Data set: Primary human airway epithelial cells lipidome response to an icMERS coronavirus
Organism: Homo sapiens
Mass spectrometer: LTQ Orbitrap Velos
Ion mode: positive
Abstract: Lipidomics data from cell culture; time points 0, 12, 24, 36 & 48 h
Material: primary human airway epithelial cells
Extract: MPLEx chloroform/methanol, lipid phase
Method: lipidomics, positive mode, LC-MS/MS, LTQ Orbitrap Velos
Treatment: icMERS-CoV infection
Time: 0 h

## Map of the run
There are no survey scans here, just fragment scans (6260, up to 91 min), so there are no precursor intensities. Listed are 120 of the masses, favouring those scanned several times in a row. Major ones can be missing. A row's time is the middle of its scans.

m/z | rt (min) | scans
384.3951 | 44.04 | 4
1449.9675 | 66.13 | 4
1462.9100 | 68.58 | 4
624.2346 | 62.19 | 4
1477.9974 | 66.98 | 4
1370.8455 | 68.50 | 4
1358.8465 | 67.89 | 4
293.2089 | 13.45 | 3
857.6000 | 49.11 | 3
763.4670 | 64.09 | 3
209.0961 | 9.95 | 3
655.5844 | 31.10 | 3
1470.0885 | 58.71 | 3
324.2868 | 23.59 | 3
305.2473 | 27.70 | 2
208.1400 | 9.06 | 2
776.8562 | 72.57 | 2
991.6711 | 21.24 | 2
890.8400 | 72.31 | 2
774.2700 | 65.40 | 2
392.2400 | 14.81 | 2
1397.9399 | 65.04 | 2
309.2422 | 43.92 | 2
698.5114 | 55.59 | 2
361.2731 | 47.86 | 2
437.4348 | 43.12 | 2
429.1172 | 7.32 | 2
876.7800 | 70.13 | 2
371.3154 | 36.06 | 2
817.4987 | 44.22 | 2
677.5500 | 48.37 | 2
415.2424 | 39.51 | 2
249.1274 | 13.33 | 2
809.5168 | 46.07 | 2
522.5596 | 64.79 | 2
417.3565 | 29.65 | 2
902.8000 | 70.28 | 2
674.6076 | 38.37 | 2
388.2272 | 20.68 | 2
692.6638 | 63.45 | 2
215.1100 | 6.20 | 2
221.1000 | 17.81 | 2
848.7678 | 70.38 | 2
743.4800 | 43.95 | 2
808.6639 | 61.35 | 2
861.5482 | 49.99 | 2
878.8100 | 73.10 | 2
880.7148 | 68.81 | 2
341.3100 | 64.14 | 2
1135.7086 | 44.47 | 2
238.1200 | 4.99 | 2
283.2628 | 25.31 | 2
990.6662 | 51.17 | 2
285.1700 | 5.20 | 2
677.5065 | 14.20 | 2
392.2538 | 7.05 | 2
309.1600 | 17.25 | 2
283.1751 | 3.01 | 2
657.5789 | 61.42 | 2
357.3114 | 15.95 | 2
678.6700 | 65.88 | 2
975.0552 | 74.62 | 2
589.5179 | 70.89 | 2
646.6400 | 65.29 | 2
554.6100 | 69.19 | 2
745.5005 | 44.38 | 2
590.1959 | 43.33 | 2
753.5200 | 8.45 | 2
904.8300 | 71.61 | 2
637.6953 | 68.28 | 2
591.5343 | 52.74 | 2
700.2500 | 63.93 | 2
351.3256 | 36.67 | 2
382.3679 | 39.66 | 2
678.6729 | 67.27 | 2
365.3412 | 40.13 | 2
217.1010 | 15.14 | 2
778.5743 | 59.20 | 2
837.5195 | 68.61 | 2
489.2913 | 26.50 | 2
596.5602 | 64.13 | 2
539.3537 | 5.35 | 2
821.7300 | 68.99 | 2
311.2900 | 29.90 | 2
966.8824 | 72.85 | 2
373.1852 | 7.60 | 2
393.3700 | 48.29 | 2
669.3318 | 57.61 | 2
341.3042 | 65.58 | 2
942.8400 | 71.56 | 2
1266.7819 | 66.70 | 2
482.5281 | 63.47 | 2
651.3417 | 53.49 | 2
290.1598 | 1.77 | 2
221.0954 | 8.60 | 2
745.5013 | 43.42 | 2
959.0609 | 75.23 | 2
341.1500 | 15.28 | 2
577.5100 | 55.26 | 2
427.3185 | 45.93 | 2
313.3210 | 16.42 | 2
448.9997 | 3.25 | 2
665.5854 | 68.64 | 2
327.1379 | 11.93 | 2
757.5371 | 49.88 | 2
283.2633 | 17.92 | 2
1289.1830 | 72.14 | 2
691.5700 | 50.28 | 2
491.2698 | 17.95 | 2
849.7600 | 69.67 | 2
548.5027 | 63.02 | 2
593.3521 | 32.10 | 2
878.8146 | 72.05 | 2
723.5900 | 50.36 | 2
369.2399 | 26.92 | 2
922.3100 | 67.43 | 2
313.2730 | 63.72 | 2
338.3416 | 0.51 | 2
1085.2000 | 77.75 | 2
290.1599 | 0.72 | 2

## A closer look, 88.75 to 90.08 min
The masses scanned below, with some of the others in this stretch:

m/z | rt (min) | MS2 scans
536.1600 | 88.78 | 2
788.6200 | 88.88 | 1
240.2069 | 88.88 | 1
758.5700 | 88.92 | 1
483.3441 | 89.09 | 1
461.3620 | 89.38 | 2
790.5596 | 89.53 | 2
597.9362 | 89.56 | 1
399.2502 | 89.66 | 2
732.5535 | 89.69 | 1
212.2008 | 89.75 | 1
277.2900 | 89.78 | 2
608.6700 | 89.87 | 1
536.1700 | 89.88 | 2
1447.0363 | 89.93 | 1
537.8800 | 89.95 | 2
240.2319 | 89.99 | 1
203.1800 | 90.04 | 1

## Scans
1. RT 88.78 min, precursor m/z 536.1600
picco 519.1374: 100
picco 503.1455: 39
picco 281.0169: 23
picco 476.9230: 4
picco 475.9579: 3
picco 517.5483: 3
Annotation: Not annotated.

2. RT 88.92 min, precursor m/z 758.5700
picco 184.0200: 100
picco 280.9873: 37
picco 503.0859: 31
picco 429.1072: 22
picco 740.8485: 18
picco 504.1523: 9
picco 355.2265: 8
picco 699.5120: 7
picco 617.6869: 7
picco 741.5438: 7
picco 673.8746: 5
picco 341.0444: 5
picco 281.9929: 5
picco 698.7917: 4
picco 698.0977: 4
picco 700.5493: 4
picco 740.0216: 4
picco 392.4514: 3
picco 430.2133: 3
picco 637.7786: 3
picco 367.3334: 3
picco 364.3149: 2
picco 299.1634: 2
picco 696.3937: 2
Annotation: Ion formula probably C42H81NO8P+.

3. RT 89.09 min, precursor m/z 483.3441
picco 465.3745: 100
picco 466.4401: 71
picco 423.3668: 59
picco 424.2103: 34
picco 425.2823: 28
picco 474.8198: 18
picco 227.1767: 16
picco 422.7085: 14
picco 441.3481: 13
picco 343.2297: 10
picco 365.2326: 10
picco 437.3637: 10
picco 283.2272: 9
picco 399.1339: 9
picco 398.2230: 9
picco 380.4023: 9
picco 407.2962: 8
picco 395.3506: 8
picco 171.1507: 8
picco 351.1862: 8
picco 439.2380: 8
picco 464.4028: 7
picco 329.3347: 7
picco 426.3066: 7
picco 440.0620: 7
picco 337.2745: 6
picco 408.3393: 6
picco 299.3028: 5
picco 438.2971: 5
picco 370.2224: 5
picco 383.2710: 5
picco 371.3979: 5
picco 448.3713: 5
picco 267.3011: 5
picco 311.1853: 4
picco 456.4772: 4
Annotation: Ion formula probably C29H48NaO4+. This ion alone may not settle the call.

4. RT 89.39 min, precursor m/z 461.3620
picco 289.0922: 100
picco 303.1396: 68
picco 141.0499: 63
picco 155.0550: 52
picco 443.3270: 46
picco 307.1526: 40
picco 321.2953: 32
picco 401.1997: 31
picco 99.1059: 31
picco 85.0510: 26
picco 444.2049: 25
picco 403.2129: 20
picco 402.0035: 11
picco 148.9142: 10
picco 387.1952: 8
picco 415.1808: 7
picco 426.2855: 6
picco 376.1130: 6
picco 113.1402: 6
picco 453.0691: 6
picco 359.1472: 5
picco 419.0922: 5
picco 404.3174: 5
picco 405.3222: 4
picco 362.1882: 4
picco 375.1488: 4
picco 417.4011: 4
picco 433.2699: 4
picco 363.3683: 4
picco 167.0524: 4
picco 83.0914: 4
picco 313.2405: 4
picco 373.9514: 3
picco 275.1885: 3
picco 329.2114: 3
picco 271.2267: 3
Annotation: Ion formula probably C29H49O4+. This scan alone may not settle the call. Some main peaks are unassigned, so the spectrum may be mixed.

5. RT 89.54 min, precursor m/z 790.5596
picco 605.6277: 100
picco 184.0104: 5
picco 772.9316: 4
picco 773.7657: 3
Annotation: Ion formula C42H81NO10P+; adduct and structure open. This scan alone may not settle the call.

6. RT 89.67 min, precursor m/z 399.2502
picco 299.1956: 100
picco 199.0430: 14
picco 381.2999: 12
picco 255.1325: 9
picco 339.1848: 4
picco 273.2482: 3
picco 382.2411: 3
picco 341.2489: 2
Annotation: Ion formula C18H40O7P+; adduct and structure open. This scan alone may not settle the call.

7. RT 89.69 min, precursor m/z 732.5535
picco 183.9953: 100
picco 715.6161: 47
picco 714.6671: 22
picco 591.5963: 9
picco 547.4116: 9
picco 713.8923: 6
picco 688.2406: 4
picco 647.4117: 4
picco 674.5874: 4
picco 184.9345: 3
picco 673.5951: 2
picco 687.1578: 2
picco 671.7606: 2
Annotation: Ion formula probably C40H79NO8P+. Class: Glycerophospholipids.
Peak assignments: 547.4116 C30H60O6P+

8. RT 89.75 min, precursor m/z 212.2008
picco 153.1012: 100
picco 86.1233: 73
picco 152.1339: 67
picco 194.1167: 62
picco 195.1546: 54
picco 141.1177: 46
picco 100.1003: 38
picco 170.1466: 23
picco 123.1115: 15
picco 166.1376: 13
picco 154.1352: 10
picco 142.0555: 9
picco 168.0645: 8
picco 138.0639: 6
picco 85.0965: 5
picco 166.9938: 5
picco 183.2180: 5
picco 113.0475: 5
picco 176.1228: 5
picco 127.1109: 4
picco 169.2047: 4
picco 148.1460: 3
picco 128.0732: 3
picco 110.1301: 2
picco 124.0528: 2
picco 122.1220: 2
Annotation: Ion formula probably C13H26NO+. Some main peaks are unassigned, so the spectrum may be mixed.

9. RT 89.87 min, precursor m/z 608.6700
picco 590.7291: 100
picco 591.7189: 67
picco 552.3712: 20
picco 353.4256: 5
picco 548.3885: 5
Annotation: Ion formula probably C41H86NO+.

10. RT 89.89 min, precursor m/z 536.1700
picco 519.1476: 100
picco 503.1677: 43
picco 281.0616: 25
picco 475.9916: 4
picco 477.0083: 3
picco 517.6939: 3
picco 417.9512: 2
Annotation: Reads as siloxane background ion. This scan alone may not settle the call.

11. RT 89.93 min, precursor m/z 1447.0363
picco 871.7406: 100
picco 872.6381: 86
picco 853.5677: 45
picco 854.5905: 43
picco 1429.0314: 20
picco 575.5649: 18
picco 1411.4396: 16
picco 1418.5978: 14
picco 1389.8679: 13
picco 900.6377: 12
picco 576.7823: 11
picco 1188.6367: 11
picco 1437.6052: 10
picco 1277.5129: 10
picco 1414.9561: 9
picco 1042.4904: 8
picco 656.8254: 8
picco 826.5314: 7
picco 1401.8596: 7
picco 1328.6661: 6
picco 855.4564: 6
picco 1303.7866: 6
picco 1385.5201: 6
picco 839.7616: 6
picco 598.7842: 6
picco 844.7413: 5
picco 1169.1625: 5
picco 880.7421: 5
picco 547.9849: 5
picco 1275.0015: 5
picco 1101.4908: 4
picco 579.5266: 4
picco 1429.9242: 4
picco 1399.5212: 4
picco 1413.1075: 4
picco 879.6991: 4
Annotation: Ion formula probably C79H150NO17P2+. Some main peaks are unassigned, so the spectrum may be mixed.

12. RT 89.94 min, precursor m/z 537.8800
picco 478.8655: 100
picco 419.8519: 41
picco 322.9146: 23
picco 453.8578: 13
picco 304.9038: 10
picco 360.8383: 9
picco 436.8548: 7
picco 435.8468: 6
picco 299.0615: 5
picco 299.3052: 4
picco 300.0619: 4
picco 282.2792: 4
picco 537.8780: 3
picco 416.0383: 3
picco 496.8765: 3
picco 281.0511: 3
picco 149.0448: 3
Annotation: Reads as inorganic or metal-containing ion.

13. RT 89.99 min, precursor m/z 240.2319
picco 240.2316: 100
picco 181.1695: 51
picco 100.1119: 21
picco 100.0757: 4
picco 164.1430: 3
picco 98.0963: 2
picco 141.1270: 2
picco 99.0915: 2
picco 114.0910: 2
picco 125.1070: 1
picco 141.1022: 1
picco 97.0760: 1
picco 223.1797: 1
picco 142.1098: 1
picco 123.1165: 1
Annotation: Ion formula probably C15H30NO+.

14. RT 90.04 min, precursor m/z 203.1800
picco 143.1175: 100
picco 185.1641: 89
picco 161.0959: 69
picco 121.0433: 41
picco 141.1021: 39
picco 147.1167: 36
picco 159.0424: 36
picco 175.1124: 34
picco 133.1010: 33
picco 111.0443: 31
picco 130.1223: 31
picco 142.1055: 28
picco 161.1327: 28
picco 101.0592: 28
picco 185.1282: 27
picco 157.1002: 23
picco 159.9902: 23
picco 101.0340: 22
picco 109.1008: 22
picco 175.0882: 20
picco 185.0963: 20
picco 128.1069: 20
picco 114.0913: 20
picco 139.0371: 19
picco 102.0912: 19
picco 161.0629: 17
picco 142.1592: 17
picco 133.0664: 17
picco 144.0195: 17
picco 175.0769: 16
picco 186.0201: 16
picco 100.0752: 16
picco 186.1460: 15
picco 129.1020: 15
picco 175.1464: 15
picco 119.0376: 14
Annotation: Neutral losses: C3H6 to 161.1327, C4H8 to 147.1167. By mass alone: 161.1327 C12H17+, 147.1167 C11H15+, 133.1010 C10H13+, 109.1008 C8H13+.

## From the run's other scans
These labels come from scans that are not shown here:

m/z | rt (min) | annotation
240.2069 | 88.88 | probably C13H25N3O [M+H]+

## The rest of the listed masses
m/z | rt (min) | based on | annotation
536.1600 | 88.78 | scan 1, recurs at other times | unknown (perhaps background, or a peak's tail)
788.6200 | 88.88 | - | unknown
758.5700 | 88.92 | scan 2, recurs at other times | tentatively C42H81NO8P+ (perhaps background, or a peak's tail)
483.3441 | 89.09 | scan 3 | tentatively C29H48NaO4+
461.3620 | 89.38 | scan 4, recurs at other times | tentatively C29H49O4+ (the spectrum may be mixed) (perhaps background, or a peak's tail)
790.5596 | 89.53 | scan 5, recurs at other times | probably C42H81NO10P+ (perhaps background, or a peak's tail)
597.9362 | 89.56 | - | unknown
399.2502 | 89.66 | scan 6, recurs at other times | probably C18H40O7P+ (perhaps background, or a peak's tail)
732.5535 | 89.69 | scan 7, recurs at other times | tentatively C40H79NO8P+ (perhaps background, or a peak's tail)
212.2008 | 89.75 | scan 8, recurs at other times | tentatively C13H26NO+ (the spectrum may be mixed) (perhaps background, or a peak's tail)
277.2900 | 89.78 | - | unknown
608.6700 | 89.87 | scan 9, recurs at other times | tentatively C41H86NO+ (perhaps background, or a peak's tail)
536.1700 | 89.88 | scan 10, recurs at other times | probably a siloxane background ion (perhaps background, or a peak's tail)
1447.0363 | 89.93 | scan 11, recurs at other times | tentatively C79H150NO17P2+ (the spectrum may be mixed) (perhaps background, or a peak's tail)
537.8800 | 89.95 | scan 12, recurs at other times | probably an inorganic or metal-containing ion (perhaps background, or a peak's tail)
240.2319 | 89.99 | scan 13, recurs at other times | tentatively C15H30NO+ (perhaps background, or a peak's tail)
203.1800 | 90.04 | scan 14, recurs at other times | unknown (perhaps background, or a peak's tail)